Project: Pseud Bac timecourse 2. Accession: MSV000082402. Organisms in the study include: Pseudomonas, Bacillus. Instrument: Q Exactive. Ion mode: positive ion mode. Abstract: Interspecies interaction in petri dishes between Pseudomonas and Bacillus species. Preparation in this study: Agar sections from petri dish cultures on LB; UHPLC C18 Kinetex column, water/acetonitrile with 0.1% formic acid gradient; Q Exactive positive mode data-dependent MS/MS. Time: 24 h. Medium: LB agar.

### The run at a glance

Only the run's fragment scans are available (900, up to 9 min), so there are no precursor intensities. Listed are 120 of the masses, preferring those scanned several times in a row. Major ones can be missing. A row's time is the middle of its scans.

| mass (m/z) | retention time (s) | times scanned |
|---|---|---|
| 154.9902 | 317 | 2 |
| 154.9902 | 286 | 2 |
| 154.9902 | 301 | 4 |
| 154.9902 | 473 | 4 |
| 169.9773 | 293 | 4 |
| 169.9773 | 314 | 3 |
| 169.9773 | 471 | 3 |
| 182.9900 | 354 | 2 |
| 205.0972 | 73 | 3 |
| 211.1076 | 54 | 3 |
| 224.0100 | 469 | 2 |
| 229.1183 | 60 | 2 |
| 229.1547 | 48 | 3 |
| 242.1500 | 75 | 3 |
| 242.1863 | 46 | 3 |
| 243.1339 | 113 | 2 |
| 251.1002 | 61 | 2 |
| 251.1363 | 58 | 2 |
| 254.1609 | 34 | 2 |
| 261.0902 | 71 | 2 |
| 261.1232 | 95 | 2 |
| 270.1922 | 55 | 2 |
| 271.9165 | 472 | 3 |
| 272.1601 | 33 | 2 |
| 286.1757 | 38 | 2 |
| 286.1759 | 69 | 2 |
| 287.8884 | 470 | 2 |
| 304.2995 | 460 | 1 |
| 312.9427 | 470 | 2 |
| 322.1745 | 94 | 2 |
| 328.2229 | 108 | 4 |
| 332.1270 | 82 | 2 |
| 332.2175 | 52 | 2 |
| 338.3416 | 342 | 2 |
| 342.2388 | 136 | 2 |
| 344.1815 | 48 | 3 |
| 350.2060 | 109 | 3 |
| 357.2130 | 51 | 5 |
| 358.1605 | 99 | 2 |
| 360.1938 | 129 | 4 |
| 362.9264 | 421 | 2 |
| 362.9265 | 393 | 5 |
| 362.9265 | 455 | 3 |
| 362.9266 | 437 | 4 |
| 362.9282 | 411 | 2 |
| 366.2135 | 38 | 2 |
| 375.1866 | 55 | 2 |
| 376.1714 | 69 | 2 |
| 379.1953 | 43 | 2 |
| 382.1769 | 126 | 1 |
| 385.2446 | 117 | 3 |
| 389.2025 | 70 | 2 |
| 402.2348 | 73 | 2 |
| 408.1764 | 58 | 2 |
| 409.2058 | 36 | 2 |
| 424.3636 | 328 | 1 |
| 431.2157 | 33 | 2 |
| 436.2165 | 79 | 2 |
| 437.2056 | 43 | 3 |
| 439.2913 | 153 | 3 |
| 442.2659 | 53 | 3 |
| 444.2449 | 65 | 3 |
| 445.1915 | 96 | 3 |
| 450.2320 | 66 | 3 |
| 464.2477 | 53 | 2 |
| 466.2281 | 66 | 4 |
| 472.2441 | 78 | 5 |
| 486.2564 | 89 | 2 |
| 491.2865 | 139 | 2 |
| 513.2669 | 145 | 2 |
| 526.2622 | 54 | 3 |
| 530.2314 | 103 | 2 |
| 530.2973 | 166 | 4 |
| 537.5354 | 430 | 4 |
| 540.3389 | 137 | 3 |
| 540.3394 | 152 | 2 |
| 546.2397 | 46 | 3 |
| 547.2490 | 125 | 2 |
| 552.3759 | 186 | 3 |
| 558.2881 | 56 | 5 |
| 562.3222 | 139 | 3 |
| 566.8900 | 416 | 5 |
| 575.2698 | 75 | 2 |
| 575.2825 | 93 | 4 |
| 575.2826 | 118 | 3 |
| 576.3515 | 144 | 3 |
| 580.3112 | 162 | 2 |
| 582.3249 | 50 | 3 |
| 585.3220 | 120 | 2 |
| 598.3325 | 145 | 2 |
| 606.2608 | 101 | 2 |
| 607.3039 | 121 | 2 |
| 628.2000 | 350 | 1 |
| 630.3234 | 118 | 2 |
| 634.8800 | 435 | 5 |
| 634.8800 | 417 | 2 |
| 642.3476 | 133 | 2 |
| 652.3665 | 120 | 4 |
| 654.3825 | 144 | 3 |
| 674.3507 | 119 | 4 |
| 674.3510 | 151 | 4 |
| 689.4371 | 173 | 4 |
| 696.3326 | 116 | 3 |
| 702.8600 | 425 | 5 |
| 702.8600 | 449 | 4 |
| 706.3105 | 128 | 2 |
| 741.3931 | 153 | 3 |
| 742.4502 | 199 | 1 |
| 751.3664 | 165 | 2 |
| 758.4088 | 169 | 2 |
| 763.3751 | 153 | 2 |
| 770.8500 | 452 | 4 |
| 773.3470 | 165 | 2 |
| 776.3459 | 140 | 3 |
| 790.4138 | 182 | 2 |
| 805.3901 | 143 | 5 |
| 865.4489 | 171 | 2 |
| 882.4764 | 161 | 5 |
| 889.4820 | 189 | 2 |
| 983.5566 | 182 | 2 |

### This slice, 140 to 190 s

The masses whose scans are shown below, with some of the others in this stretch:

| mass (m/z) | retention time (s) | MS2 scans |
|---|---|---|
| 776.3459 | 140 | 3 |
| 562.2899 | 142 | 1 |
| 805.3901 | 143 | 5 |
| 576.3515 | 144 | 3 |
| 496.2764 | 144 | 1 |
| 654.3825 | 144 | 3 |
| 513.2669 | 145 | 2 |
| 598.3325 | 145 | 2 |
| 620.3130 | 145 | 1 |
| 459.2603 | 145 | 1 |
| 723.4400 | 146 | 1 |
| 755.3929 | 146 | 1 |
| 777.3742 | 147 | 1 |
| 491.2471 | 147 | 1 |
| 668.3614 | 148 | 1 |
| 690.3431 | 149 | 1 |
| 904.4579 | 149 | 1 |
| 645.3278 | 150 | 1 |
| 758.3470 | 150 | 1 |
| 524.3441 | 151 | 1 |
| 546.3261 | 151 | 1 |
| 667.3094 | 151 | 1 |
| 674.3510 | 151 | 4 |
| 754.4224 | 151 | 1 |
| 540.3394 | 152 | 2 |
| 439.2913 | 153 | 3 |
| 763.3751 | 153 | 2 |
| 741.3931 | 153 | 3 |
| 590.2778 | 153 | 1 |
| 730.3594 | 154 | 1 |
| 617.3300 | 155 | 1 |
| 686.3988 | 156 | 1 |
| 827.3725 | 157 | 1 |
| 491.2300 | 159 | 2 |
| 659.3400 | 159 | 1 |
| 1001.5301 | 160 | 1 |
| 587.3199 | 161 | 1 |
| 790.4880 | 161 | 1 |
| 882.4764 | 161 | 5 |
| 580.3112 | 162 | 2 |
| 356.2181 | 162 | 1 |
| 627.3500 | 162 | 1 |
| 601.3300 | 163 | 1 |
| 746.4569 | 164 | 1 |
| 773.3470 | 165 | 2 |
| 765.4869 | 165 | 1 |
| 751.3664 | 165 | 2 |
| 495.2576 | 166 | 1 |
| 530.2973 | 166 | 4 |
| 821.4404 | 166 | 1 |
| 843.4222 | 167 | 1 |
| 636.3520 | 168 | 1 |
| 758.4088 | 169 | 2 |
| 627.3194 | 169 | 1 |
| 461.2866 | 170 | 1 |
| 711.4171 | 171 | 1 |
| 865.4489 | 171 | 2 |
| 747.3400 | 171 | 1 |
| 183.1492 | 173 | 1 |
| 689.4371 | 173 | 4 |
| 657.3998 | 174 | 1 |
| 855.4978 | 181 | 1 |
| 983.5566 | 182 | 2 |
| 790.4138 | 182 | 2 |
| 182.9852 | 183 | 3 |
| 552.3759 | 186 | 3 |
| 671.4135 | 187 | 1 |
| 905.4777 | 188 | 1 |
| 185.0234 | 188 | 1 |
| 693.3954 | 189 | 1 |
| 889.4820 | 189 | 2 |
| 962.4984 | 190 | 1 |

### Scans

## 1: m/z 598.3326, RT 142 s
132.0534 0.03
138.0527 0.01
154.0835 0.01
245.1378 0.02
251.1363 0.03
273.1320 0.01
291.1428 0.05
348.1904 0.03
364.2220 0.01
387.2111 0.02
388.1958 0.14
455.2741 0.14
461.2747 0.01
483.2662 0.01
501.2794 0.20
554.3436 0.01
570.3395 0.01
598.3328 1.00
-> Ion C28H45N7NaO6+, likely [M+Na]+ of C28H45N7O6; structure open. Estimated probability 1.00.
Assigned peaks:
132.0534 C5H7N3Na+
251.1363 C11H20N2NaO3+
273.1320 C12H18N4NaO2+
291.1428 C12H20N4NaO3+
387.2111 C17H28N6NaO3+
388.1958 C17H27N5NaO4+
455.2741 C22H36N6NaO3+ loss of C6H9NO3
501.2794 C23H38N6NaO5+ loss of C5H7NO
598.3328 C28H45N7NaO6+ (precursor)

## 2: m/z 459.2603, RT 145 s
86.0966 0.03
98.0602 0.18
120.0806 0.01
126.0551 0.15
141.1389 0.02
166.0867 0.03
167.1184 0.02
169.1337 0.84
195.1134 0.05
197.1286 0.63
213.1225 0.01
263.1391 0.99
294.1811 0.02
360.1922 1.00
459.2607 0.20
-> Ion C24H35N4O5+, likely [M+H]+ of C24H34N4O5; structure open. Estimated probability 0.96.
Possible structures for C24H34N4O5 [M+H]+ (probability):
CC(C)C(N)C(=O)N1CCCC1C(=O)N1CCCC1C(=O)NC(Cc1ccccc1)C(=O)O (in silico) 0.22
none of these 0.78
Assigned peaks:
98.0602 C5H8NO+
126.0551 C6H8NO2+
169.1337 C9H17N2O+
195.1134 C10H15N2O2+
197.1286 C10H17N2O2+
263.1391 C14H19N2O3+ loss of C10H16N2O2
360.1922 C19H26N3O4+ loss of C5H9NO
459.2607 C24H35N4O5+ (precursor)

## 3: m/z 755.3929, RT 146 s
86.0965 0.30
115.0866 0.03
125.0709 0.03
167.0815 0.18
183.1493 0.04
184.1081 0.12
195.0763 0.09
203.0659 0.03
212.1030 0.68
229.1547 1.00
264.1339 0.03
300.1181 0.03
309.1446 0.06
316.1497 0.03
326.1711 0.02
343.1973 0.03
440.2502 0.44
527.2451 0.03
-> Ion C33H55N8O12+, likely [M+H]+ of C33H54N8O12; structure open. Estimated probability 0.95.
Assigned peaks:
86.0965 C5H12N+
167.0815 C8H11N2O2+
183.1493 C10H19N2O+
184.1081 C8H14N3O2+
195.0763 C9H11N2O3+
212.1030 C9H14N3O3+
229.1547 C11H21N2O3+
309.1446 C15H21N2O5+

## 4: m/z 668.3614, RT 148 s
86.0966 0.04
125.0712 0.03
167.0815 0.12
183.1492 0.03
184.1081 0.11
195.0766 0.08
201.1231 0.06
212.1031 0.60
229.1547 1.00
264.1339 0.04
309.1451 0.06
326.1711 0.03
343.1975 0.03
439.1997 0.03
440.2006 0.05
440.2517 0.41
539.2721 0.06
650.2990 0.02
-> Ion C30H50N7O10+, likely [M+H]+ of C30H49N7O10; structure open. Estimated probability 0.98.
Assigned peaks:
167.0815 C8H11N2O2+
184.1081 C8H14N3O2+
195.0766 C9H11N2O3+
201.1231 C9H17N2O3+
212.1031 C9H14N3O3+
229.1547 C11H21N2O3+
539.2721 C25H39N4O9+ loss of C5H11N3O

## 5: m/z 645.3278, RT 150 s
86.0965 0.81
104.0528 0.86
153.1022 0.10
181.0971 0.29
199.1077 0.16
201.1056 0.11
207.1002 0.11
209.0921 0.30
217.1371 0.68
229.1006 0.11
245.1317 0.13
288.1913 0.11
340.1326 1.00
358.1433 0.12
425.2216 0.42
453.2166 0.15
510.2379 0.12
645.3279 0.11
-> Ion C28H49N6O9S+, likely [M+H]+ of C28H48N6O9S; structure open. Estimated probability 0.94. Likely class: Polypeptides.
Assigned peaks:
86.0965 C5H12N+
104.0528 C4H10NS+
153.1022 C8H13N2O+
181.0971 C9H13N2O2+
199.1077 C9H15N2O3+
201.1056 C9H17N2OS+
207.1002 C10H13N3O2+•
209.0921 C10H13N2O3+
217.1371 C10H21N2OS+
288.1913 C13H26N3O4+
358.1433 C15H24N3O5S+
510.2379 C23H36N5O6S+ loss of C5H13NO3
645.3279 C28H49N6O9S+ (precursor)

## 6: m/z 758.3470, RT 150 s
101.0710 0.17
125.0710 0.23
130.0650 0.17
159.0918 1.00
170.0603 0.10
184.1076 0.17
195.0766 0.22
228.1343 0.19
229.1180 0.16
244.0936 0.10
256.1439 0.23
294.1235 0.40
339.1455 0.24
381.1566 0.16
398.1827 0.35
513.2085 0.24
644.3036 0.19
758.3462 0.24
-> Ion C34H48N9O11+, likely [M+H]+ of C34H47N9O11; structure open. Estimated probability 0.97. Likely class: Polypeptides.
Possible structures for C34H47N9O11 [M+H]+ (probability):
CC(C)C(NC(=O)C(CCC(N)=O)NC(=O)C(CC(=O)O)NC(=O)C(Cc1c[nH]c2ccccc12)NC(=O)C1CCCN1C(=O)C(N)CC(N)=O)C(=O)O (in silico) 0.22
none of these 0.78
Assigned peaks:
101.0710 C4H9N2O+
125.0710 C6H9N2O+
130.0650 C9H8N+
159.0918 C10H11N2+
170.0603 C11H8NO+
184.1076 C8H14N3O2+
195.0766 C9H11N2O3+
228.1343 C10H18N3O3+
229.1180 C10H17N2O4+
256.1439 C15H18N3O+
294.1235 C17H16N3O2+
339.1455 C18H19N4O3+
644.3036 C30H42N7O9+ loss of C4H6N2O2
758.3462 C34H48N9O11+ (precursor)

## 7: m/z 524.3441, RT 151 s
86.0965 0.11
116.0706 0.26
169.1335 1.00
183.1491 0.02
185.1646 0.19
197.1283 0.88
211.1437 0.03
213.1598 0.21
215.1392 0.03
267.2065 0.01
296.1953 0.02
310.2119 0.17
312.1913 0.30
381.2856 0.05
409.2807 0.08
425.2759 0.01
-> [M+H]+ of C26H45N5O6; a weak lead is CC(C)CC(NC(=O)C(N)C(C)C)C(=O)N1CCCC1C(=O)NC(C(=O)N1CCCC1C(=O)O)C(C)C or something close to it. Estimated probability 0.59.
Assigned peaks:
86.0965 C5H12N+
116.0706 C5H10NO2+
169.1335 C9H17N2O+
185.1646 C10H21N2O+
197.1283 C10H17N2O2+
213.1598 C11H21N2O2+
310.2119 C16H28N3O3+
312.1913 C15H26N3O4+
381.2856 C20H37N4O3+ loss of C6H9NO3
409.2807 C21H37N4O4+ loss of C5H9NO2

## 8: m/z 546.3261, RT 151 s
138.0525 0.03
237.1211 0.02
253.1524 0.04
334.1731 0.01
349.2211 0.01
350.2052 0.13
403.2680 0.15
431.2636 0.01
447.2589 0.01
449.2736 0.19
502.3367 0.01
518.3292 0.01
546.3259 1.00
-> Elutes with scan 7, and the two masses fit one molecule, C26H45N5O6, as [M+H]+ there and [M+Na]+ here. So this ion is probably C26H45N5NaO6+.
Possible structures for C26H45N5O6 [M+Na]+ (probability):
CCC(C)C(N)C(=O)NC(C(=O)N1CCCC1C(=O)NC(C(=O)N1CCCC1C(=O)O)C(C)C)C(C)C (in silico) 0.13
CC(C)CC(NC(=O)C(N)C(C)C)C(=O)N1CCCC1C(=O)NC(C(=O)N1CCCC1C(=O)O)C(C)C 0.09
CC(C)CC(N)C(=O)NC(C(=O)N1CCCC1C(=O)NC(C(=O)N1CCCC1C(=O)O)C(C)C)C(C)C (in silico) 0.05
none of these 0.73
Assigned peaks:
138.0525 C5H9NNaO2+
237.1211 C10H18N2NaO3+
253.1524 C11H22N2NaO3+
350.2052 C16H29N3NaO4+ loss of C10H16N2O2
403.2680 C20H36N4NaO3+ loss of C6H9NO3
449.2736 C21H38N4NaO5+ loss of C5H7NO
502.3367 C25H45N5NaO4+ loss of CO2
546.3259 C26H45N5NaO6+ (precursor)

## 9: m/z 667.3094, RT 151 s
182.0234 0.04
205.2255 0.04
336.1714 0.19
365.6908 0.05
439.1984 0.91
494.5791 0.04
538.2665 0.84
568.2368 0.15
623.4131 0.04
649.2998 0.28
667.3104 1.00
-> Elutes with scan 5, and the two masses fit one molecule, C28H48N6O9S, as [M+H]+ there and [M+Na]+ here. So this ion is probably C28H48N6NaO9S+.
Assigned peaks:
538.2665 C23H41N5NaO6S+ loss of C5H7NO3
649.2998 C28H46N6NaO8S+ loss of H2O
667.3104 C28H48N6NaO9S+ (precursor)

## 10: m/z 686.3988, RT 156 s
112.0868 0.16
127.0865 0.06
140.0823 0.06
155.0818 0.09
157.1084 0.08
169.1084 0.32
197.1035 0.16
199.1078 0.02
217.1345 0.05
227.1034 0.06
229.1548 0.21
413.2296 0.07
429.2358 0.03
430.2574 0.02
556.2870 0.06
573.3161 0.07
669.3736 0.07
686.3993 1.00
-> [M+H]+ of C33H51N9O7; a weak lead is CCC(C)C(NC(=O)C1CCCN1C(=O)C(Cc1ccccc1)NC(=O)C1CCCN1C(=O)CNC(=O)C(N)CCCNC(=N)N)C(=O)O or something close to it. Estimated probability 0.67.
Assigned peaks:
112.0868 C5H10N3+
127.0865 C6H11N2O+
140.0823 C6H10N3O+
155.0818 C7H11N2O2+
157.1084 C6H13N4O+
169.1084 C7H13N4O+
197.1035 C8H13N4O2+
217.1345 C13H17N2O+
229.1548 C11H21N2O3+
556.2870 C27H38N7O6+ loss of C6H14N2O
669.3736 C33H49N8O7+ loss of NH3
686.3993 C33H52N9O7+ (precursor)

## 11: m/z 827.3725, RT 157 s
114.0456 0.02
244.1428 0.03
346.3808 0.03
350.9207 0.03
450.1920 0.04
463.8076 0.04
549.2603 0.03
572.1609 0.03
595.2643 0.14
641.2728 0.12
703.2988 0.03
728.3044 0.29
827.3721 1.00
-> Ion C37H56N8NaO10S+, likely [M+Na]+ of C37H56N8O10S; structure open. Another ion of the same compound would help confirm this. Estimated probability 0.85.
Assigned peaks:
728.3044 C32H47N7NaO9S+ loss of C5H9NO
827.3721 C37H56N8NaO10S+ (precursor)

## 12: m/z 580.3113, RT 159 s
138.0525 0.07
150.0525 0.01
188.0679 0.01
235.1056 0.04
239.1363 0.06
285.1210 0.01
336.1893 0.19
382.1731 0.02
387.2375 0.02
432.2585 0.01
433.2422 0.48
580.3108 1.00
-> Likely CC(C)C(N)C(=O)NC(C(=O)N1CCCC1C(=O)N1CCCC1C(=O)NC(Cc1ccccc1)C(=O)O)C(C)C or a close isomer (C29H43N5O6, [M+Na]+). Estimated probability 0.78.
Assigned peaks:
138.0525 C5H9NNaO2+
235.1056 C10H16N2NaO3+
239.1363 C10H20N2NaO3+
336.1893 C15H27N3NaO4+
387.2375 C19H32N4NaO3+ loss of C10H11NO3
433.2422 C20H34N4NaO5+ loss of C9H9NO
580.3108 C29H43N5NaO6+ (precursor)

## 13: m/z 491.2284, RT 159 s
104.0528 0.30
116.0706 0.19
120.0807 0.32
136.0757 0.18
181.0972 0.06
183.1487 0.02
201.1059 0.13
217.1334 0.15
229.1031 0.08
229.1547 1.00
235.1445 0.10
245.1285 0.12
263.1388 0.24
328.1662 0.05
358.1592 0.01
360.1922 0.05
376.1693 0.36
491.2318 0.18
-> Small ions: 136.0757 C8H10NO+, 120.0807 C8H10N+, 116.0706 C5H10NO2+.

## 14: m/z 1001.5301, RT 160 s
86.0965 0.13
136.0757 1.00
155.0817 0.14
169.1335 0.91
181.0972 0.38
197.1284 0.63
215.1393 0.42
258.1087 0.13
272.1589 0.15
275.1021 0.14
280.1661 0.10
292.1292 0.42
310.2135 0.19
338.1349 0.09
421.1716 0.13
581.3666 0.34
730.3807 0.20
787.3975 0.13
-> Ion C47H73N10O14+, likely [M+H]+ of C47H72N10O14; structure open. Estimated probability 0.86.
Possible structures for C47H72N10O14 [M+H]+ (probability):
CC(C)CC(NC(=O)C(NC(=O)C1CCCN1C(=O)C(CCC(=O)O)NC(=O)C(CCC(N)=O)NC(=O)C(N)Cc1ccc(O)cc1)C(C)C)C(=O)NCC(=O)N1CCCC1C(=O)NC(C(=O)O)C(C)C 0.43
none of these 0.57
Assigned peaks:
86.0965 C5H12N+
136.0757 C8H10NO+
155.0817 C7H11N2O2+
169.1335 C9H17N2O+
181.0972 C9H13N2O2+
197.1284 C10H17N2O2+
215.1393 C10H19N2O3+
258.1087 C10H16N3O5+
272.1589 C10H20N6O3+•
275.1021 C14H15N2O4+
280.1661 C14H22N3O3+
292.1292 C14H18N3O4+
787.3975 C37H55N8O11+

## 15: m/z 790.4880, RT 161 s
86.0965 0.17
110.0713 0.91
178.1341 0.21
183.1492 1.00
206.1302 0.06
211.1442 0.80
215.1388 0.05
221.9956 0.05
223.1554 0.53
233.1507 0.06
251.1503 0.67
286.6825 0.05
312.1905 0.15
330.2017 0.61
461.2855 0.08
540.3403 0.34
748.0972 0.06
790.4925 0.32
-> Small ions: 110.0713 C5H8N3+, 86.0965 C5H12N+.

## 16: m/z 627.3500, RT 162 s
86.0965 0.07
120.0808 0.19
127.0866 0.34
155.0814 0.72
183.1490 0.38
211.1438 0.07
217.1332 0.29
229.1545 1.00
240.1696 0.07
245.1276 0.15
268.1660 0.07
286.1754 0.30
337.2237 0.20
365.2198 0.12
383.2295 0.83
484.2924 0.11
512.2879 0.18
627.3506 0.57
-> Likely Isoleucine, L-prolyl-phenylalanyl-prolylglycyl-prolyl-, CCC(C)C(NC(=O)C1CCCN1C(=O)CNC(=O)C1CCCN1C(=O)C(Cc1ccccc1)NC(=O)C1CCCN1)C(=O)O or a close isomer (C32H46N6O7, [M+H]+). Estimated probability 0.71. Likely class: Polypeptides.
Assigned peaks:
86.0965 C5H12N+
120.0808 C8H10N+
127.0866 C6H11N2O+
155.0814 C7H11N2O2+
183.1490 C10H19N2O+
211.1438 C11H19N2O2+
217.1332 C13H17N2O+
229.1545 C11H21N2O3+
245.1276 C14H17N2O2+
268.1660 C13H22N3O3+
286.1754 C13H24N3O4+
337.2237 C17H29N4O3+
383.2295 C18H31N4O5+
484.2924 C26H38N5O4+ loss of C6H9NO3
627.3506 C32H47N6O7+ (precursor)

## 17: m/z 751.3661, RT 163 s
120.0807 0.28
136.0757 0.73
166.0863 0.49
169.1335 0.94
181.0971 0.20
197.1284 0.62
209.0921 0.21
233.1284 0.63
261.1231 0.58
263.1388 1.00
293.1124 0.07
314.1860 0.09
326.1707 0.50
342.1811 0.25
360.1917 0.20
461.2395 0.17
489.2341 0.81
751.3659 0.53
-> Likely CC(C)C(NC(=O)C1CCCN1C(=O)C(N)Cc1ccc(O)cc1)C(=O)NC(CCC(=O)O)C(=O)N1CCCC1C(=O)NC(Cc1ccccc1)C(=O)O or a close isomer (C38H50N6O10, [M+H]+). Estimated probability 0.79.
Assigned peaks:
120.0807 C8H10N+
136.0757 C8H10NO+
166.0863 C9H12NO2+
169.1335 C9H17N2O+
181.0971 C9H13N2O2+
197.1284 C10H17N2O2+
209.0921 C10H13N2O3+
233.1284 C13H17N2O2+
261.1231 C14H17N2O3+
263.1388 C14H19N2O3+
293.1124 C14H17N2O5+
314.1860 C18H24N3O2+
326.1707 C15H24N3O5+
342.1811 C19H24N3O3+
360.1917 C19H26N3O4+
489.2341 C24H33N4O7+
751.3659 C38H51N6O10+ (precursor)

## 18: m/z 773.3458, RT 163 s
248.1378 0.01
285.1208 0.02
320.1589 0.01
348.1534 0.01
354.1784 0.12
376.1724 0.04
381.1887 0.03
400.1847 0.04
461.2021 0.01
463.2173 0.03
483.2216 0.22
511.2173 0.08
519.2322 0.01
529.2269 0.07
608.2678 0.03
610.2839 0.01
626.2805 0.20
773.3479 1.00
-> Appears at about the same time as scan 17, and together they fit one molecule, C38H50N6O10, as [M+H]+ there and [M+Na]+ here. [M+Na]+ of C38H50N6O10; a weak lead is CC(C)C(NC(=O)C1CCCN1C(=O)C(N)Cc1ccc(O)cc1)C(=O)NC(CCC(=O)O)C(=O)N1CCCC1C(=O)NC(Cc1ccccc1)C(=O)O or something close to it. Estimated probability 0.54.
Assigned peaks:
285.1208 C14H18N2NaO3+
348.1534 C15H23N3NaO5+
400.1847 C19H27N3NaO5+
608.2678 C29H39N5NaO8+ loss of C9H11NO2
610.2839 C29H41N5NaO8+ loss of C9H9NO2
773.3479 C38H50N6NaO10+ (precursor)

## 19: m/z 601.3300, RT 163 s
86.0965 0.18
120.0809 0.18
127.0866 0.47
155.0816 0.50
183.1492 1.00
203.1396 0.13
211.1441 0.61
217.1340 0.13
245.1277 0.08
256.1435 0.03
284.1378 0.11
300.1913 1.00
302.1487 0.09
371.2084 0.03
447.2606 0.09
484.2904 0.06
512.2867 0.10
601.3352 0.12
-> Small ions: 155.0816 C7H11N2O2+, 127.0866 C6H11N2O+, 120.0809 C8H10N+, 86.0965 C5H12N+.

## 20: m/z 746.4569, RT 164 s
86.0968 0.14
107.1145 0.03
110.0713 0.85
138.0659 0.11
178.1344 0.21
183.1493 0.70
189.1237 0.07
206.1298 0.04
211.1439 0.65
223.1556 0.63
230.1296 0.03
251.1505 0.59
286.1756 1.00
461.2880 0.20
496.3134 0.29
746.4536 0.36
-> Ion formula probably C36H60N9O8+. Estimated probability 0.58.
Assigned peaks:
86.0968 C5H12N+
110.0713 C5H8N3+
138.0659 C6H8N3O+
178.1344 C10H16N3+
183.1493 C10H19N2O+
189.1237 C8H17N2O3+
211.1439 C11H19N2O2+
223.1556 C11H19N4O+
251.1505 C12H19N4O2+
286.1756 C13H24N3O4+
461.2880 C23H37N6O4+
746.4536 C36H60N9O8+ (precursor)

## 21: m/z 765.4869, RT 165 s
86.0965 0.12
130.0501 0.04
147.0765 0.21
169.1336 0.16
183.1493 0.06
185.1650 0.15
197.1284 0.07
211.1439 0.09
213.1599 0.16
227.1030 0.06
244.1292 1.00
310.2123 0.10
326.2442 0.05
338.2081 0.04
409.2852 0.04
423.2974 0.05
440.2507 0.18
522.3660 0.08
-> Ion C37H65N8O9+, likely [M+H]+ of C37H64N8O9; structure open. Estimated probability 0.76.
Assigned peaks:
86.0965 C5H12N+
147.0765 C5H11N2O3+
169.1336 C9H17N2O+
183.1493 C10H19N2O+
185.1650 C10H21N2O+
197.1284 C10H17N2O2+
211.1439 C11H19N2O2+
213.1599 C11H21N2O2+
244.1292 C10H18N3O4+
310.2123 C16H28N3O3+
326.2442 C17H32N3O3+
440.2507 C20H34N5O6+
522.3660 C27H48N5O5+

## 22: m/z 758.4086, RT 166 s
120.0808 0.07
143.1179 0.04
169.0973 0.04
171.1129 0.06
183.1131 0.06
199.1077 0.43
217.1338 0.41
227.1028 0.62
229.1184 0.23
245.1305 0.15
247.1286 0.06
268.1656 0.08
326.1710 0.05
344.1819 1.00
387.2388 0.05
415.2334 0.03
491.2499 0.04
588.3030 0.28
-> Ion C37H56N7O10+, likely [M+H]+ of C37H55N7O10; structure open. Estimated probability 0.85.
Possible structures for C37H55N7O10 [M+H]+ (probability):
CC(NC(=O)C(N)C(C)C)C(=O)N1CCCC1C(=O)NC(Cc1ccccc1)C(=O)N1CCCC1C(=O)NC(CCC(=O)O)C(=O)NC(C(=O)O)C(C)C (in silico) 0.22
none of these 0.78
Assigned peaks:
120.0808 C8H10N+
169.0973 C8H13N2O2+
171.1129 C8H15N2O2+
183.1131 C9H15N2O2+
199.1077 C9H15N2O3+
217.1338 C13H17N2O+
227.1028 C10H15N2O4+
229.1184 C10H17N2O4+
247.1286 C10H19N2O5+
268.1656 C13H22N3O3+
326.1710 C15H24N3O5+
491.2499 C24H35N4O7+
588.3030 C29H42N5O8+ loss of C8H14N2O2

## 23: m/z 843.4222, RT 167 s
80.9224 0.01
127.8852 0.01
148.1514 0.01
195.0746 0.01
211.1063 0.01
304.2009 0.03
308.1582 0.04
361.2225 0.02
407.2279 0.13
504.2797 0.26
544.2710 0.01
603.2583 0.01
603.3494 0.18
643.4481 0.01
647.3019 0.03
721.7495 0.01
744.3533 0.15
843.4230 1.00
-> Ion formula probably C38H60N8NaO12+. Estimated probability 0.58.
Possible structures for C38H60N8O12 [M+Na]+ (probability):
CC(C)CC(NC(=O)C(NC(=O)C1CCCN1C(=O)C(CCC(=O)O)NC(=O)C1CCC(=O)N1)C(C)C)C(=O)NCC(=O)N1CCCC1C(=O)NC(C(=O)O)C(C)C (in silico) 0.10
none of these 0.90
Assigned peaks:
308.1582 C13H23N3NaO4+
744.3533 C33H51N7NaO11+ loss of C5H9NO
843.4230 C38H60N8NaO12+ (precursor)

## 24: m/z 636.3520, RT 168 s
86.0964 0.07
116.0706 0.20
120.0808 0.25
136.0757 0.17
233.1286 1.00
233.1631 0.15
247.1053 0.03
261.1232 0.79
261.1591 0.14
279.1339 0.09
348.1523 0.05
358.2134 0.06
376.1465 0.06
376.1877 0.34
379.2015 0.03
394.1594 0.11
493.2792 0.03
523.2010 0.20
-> Small ions: 136.0757 C8H10NO+, 120.0808 C8H10N+, 116.0706 C5H10NO2+, 86.0964 C5H12N+.

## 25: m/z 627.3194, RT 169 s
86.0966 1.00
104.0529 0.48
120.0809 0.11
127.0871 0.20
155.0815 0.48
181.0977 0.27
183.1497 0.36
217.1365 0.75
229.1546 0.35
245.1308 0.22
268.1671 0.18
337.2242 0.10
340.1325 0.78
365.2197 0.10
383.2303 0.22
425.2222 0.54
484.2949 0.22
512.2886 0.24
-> Ion C28H47N6O8S+, likely [M+H]+ of C28H46N6O8S; structure open. Estimated probability 0.89.
Possible structures for C28H46N6O8S [M+H]+ (probability):
CCC(C)C(NC(=O)C(CCSC)NC(=O)C1CCCN1C(=O)C1CCC(=O)N1)C(=O)NCC(=O)NC(C(=O)O)C(C)C (in silico) 0.18
none of these 0.82
Assigned peaks:
86.0966 C5H12N+
104.0529 C4H10NS+
120.0809 C8H10N+
127.0871 C6H11N2O+
155.0815 C7H11N2O2+
181.0977 C9H13N2O2+
183.1497 C10H19N2O+
217.1365 C10H21N2OS+
229.1546 C11H21N2O3+
337.2242 C17H29N4O3+
365.2197 C20H31NO5+•
425.2222 C20H33N4O4S+
512.2886 C24H42N5O5S+ loss of C4H5NO3

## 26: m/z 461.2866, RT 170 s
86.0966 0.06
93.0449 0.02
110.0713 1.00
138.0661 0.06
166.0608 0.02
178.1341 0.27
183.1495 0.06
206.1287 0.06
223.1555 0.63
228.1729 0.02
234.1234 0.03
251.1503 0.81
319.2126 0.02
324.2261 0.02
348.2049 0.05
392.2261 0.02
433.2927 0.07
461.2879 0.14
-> Ranked ion formulas (unconfirmed): C23H37N6O4+ 0.09. Small ions: 138.0661 C6H8N3O+, 110.0713 C5H8N3+, 86.0966 C5H12N+.

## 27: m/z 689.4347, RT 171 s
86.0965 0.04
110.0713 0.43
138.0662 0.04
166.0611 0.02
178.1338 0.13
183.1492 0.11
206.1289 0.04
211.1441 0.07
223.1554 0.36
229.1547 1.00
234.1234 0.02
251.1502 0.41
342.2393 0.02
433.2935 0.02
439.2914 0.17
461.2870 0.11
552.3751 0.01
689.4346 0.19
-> [M+H]+ of C34H56N8O7; a weak lead is CC(C)CC(NC(=O)C1CCCN1C(=O)C(CC(C)C)NC(=O)C1CCCN1C(=O)C(CC(C)C)NC(=O)C(N)Cc1cnc[nH]1)C(=O)O or something close to it. Estimated probability 0.51.
Possible structures for C34H56N8O7 [M+H]+ (probability):
CC(C)CC(NC(=O)C1CCCN1C(=O)C(CC(C)C)NC(=O)C1CCCN1C(=O)C(CC(C)C)NC(=O)C(N)Cc1cnc[nH]1)C(=O)O 0.31
CC(C)CC(N)C(=O)NC(Cc1cnc[nH]1)C(=O)NC(CC(C)C)C(=O)N1CCCC1C(=O)NC(CC(C)C)C(=O)N1CCCC1C(=O)O 0.04
none of these 0.65
Assigned peaks:
110.0713 C5H8N3+
138.0662 C6H8N3O+
178.1338 C10H16N3+
183.1492 C10H19N2O+
211.1441 C11H19N2O2+
223.1554 C11H19N4O+
229.1547 C11H21N2O3+
251.1502 C12H19N4O2+
461.2870 C23H37N6O4+
689.4346 C34H57N8O7+ (precursor)

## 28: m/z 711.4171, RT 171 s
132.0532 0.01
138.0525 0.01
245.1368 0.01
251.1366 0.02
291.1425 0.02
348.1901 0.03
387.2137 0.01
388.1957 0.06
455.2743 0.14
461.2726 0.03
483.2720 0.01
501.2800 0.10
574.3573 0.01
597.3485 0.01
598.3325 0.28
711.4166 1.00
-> Comes out with scan 27, and together they fit one molecule, C34H56N8O7, as [M+H]+ there and [M+Na]+ here. So this ion is probably C34H56N8NaO7+.
Possible structures for C34H56N8O7 [M+Na]+ (probability):
CC(C)CC(NC(=O)C1CCCN1C(=O)C(CC(C)C)NC(=O)C1CCCN1C(=O)C(CC(C)C)NC(=O)C(N)Cc1cnc[nH]1)C(=O)O 0.27
none of these 0.73
Assigned peaks:
132.0532 C5H7N3Na+
291.1425 C12H20N4NaO3+
388.1957 C17H27N5NaO4+
501.2800 C23H38N6NaO5+
598.3325 C28H45N7NaO6+ loss of C6H11NO
711.4166 C34H56N8NaO7+ (precursor)

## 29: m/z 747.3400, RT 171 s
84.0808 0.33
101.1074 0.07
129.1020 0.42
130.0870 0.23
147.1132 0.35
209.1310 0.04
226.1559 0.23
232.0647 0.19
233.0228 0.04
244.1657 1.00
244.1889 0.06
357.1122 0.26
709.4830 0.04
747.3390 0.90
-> Small ions: 147.1132 C6H15N2O2+, 129.1020 C6H13N2O+, 101.1074 C5H13N2+, 84.0808 C5H10N+.

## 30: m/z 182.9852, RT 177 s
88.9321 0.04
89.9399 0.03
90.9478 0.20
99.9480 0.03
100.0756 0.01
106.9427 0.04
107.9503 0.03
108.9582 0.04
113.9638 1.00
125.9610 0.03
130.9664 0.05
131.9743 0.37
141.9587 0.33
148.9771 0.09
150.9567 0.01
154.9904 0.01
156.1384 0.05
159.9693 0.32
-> Reads as inorganic or metal-containing ion. Estimated probability 0.80.

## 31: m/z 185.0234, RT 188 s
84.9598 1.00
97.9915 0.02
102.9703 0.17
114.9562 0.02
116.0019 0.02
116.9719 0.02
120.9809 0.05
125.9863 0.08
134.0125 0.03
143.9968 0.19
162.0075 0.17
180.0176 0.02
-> Reads as calcium adduct ion (CaC5H9N2O3+). Estimated probability 0.93.

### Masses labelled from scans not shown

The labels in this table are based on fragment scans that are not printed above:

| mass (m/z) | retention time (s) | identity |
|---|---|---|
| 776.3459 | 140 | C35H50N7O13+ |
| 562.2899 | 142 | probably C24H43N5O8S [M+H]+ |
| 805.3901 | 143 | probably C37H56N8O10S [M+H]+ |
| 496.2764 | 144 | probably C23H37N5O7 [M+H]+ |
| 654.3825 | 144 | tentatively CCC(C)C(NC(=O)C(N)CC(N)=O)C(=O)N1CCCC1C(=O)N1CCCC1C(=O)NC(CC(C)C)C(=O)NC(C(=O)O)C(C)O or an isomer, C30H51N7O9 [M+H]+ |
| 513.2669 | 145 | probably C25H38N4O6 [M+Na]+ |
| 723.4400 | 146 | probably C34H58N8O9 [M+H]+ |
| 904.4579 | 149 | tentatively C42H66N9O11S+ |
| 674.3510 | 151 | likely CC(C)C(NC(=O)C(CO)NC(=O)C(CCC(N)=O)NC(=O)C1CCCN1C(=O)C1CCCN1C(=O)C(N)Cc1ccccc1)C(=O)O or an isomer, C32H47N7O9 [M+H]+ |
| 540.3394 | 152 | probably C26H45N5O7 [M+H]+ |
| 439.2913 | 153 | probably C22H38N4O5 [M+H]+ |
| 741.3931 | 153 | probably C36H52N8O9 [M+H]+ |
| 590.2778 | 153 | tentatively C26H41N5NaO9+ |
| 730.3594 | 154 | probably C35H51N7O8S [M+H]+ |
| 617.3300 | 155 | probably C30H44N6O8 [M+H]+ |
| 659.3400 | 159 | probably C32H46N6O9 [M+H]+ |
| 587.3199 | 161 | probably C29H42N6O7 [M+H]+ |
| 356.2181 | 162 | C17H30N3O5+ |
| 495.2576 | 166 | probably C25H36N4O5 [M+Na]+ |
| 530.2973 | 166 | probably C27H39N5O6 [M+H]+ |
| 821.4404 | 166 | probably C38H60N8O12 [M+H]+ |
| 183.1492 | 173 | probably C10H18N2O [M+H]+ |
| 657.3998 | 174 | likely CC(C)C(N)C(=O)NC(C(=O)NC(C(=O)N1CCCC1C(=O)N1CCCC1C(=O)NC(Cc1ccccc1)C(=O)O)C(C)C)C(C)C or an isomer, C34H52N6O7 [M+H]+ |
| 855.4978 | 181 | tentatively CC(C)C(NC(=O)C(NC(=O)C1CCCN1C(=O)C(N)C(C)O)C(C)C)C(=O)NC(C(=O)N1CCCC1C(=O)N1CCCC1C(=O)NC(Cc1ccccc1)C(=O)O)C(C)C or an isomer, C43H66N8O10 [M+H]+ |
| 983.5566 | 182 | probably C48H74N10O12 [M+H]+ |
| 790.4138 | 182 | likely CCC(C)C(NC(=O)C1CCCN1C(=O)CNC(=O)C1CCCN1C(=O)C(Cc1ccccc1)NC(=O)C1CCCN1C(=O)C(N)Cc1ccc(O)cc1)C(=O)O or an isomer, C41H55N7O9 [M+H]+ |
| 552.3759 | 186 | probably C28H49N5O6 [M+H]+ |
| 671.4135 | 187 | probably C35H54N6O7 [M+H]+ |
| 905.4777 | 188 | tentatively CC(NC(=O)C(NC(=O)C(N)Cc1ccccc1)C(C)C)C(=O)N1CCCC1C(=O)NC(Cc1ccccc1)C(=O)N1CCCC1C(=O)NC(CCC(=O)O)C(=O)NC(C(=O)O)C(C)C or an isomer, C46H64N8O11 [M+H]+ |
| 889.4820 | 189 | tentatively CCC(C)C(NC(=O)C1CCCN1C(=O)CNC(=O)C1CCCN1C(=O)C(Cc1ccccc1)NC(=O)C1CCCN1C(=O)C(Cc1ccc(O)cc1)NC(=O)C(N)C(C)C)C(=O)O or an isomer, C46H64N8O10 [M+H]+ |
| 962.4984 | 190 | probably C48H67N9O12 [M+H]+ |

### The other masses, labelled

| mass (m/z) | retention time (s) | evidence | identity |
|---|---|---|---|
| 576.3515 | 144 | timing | probably [M+H]+ of the molecule that gives 598.3325 (C28H45N7O6) |
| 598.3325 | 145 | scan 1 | probably C28H45N7O6 [M+Na]+ |
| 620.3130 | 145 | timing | probably [M+2Na-H]+ of the molecule that gives 598.3325 (C28H45N7O6) |
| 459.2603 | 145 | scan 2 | probably C24H34N4O5 [M+H]+ |
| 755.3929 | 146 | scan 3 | probably C33H54N8O12 [M+H]+ |
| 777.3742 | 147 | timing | probably [M+Na]+ of the molecule that gives 755.3929 (C33H54N8O12) |
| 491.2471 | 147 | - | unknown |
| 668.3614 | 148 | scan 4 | probably C30H49N7O10 [M+H]+ |
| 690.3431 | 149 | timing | probably [M+Na]+ of the molecule that gives 668.3614 (C30H49N7O10) |
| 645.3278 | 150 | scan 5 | probably C28H48N6O9S [M+H]+ |
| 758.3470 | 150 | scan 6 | probably C34H47N9O11 [M+H]+ |
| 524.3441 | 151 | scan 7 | tentatively CC(C)CC(NC(=O)C(N)C(C)C)C(=O)N1CCCC1C(=O)NC(C(=O)N1CCCC1C(=O)O)C(C)C or an isomer, C26H45N5O6 [M+H]+ |
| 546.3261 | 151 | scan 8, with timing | probably [M+Na]+ of the molecule that gives 524.3441 (C26H45N5O6) |
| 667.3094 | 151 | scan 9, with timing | probably [M+Na]+ of the molecule that gives 645.3278 (C28H48N6O9S) |
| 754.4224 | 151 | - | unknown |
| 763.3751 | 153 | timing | probably [M+Na]+ of the molecule that gives 741.3931 (C36H52N8O9) |
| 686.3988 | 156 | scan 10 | tentatively CCC(C)C(NC(=O)C1CCCN1C(=O)C(Cc1ccccc1)NC(=O)C1CCCN1C(=O)CNC(=O)C(N)CCCNC(=N)N)C(=O)O or an isomer, C33H51N9O7 [M+H]+ |
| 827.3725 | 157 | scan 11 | probably C37H56N8O10S [M+Na]+ |
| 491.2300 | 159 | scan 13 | unknown |
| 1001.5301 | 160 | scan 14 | probably C47H72N10O14 [M+H]+ |
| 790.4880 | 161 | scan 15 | unknown |
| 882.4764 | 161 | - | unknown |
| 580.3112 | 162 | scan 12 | likely CC(C)C(N)C(=O)NC(C(=O)N1CCCC1C(=O)N1CCCC1C(=O)NC(Cc1ccccc1)C(=O)O)C(C)C or an isomer, C29H43N5O6 [M+Na]+ |
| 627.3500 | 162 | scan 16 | likely Isoleucine, L-prolyl-phenylalanyl-prolylglycyl-prolyl- or an isomer, C32H46N6O7 [M+H]+ |
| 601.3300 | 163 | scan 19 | unknown |
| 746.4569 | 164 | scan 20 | tentatively C36H60N9O8+ |
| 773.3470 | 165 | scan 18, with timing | probably [M+Na]+ of the molecule that gives 751.3664 (C38H50N6O10) |
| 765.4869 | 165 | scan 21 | probably C37H64N8O9 [M+H]+ |
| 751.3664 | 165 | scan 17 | likely CC(C)C(NC(=O)C1CCCN1C(=O)C(N)Cc1ccc(O)cc1)C(=O)NC(CCC(=O)O)C(=O)N1CCCC1C(=O)NC(Cc1ccccc1)C(=O)O or an isomer, C38H50N6O10 [M+H]+ |
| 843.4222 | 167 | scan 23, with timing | probably [M+Na]+ of the molecule that gives 821.4404 (C38H60N8O12) |
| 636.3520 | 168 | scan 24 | unknown |
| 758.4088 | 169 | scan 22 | probably C37H55N7O10 [M+H]+ |
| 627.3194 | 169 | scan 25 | probably C28H46N6O8S [M+H]+ |
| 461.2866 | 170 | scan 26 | unknown |
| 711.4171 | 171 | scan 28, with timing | probably [M+Na]+ of the molecule that gives 689.4371 (C34H56N8O7) |
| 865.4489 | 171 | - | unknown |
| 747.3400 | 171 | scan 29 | unknown |
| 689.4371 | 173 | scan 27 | tentatively CC(C)CC(NC(=O)C1CCCN1C(=O)C(CC(C)C)NC(=O)C1CCCN1C(=O)C(CC(C)C)NC(=O)C(N)Cc1cnc[nH]1)C(=O)O or an isomer, C34H56N8O7 [M+H]+ |
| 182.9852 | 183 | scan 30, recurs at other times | probably an inorganic or metal-containing ion (perhaps background, or a peak's tail) |
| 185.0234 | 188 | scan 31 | probably a calcium adduct ion |
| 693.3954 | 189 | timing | probably [M+Na]+ of the molecule that gives 671.4135 (C35H54N6O7) |

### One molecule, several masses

- At 145 s, 3 masses probably come from one molecule, C28H45N7O6: 598.3325 [M+Na]+, 576.3515 [M+H]+ and 620.3130 [M+2Na-H]+.
- At 146 s, 2 masses probably come from one molecule, C33H54N8O12: 755.3929 [M+H]+ and 777.3742 [M+Na]+.
- At 148 s, 2 masses probably come from one molecule, C30H49N7O10: 668.3614 [M+H]+ and 690.3431 [M+Na]+.
- At 150 s, 2 masses probably come from one molecule, C28H48N6O9S: 645.3278 [M+H]+ and 667.3094 [M+Na]+.
- At 151 s, 2 masses probably come from one molecule, tentatively CC(C)CC(NC(=O)C(N)C(C)C)C(=O)N1CCCC1C(=O)NC(C(=O)N1CCCC1C(=O)O)C(C)C or an isomer (C26H45N5O6): 524.3441 [M+H]+ and 546.3261 [M+Na]+.
- At 153 s, 2 masses probably come from one molecule, C36H52N8O9: 741.3931 [M+H]+ and 763.3751 [M+Na]+.
- At 165 s, 2 masses probably come from one molecule, likely CC(C)C(NC(=O)C1CCCN1C(=O)C(N)Cc1ccc(O)cc1)C(=O)NC(CCC(=O)O)C(=O)N1CCCC1C(=O)NC(Cc1ccccc1)C(=O)O or an isomer (C38H50N6O10): 751.3664 [M+H]+ and 773.3470 [M+Na]+.
- At 166 s, 2 masses probably come from one molecule, C38H60N8O12: 821.4404 [M+H]+ and 843.4222 [M+Na]+.
- At 173 s, 2 masses probably come from one molecule, tentatively CC(C)CC(NC(=O)C1CCCN1C(=O)C(CC(C)C)NC(=O)C1CCCN1C(=O)C(CC(C)C)NC(=O)C(N)Cc1cnc[nH]1)C(=O)O or an isomer (C34H56N8O7): 689.4371 [M+H]+ and 711.4171 [M+Na]+.
- At 187 s, 2 masses probably come from one molecule, C35H54N6O7: 671.4135 [M+H]+ and 693.3954 [M+Na]+.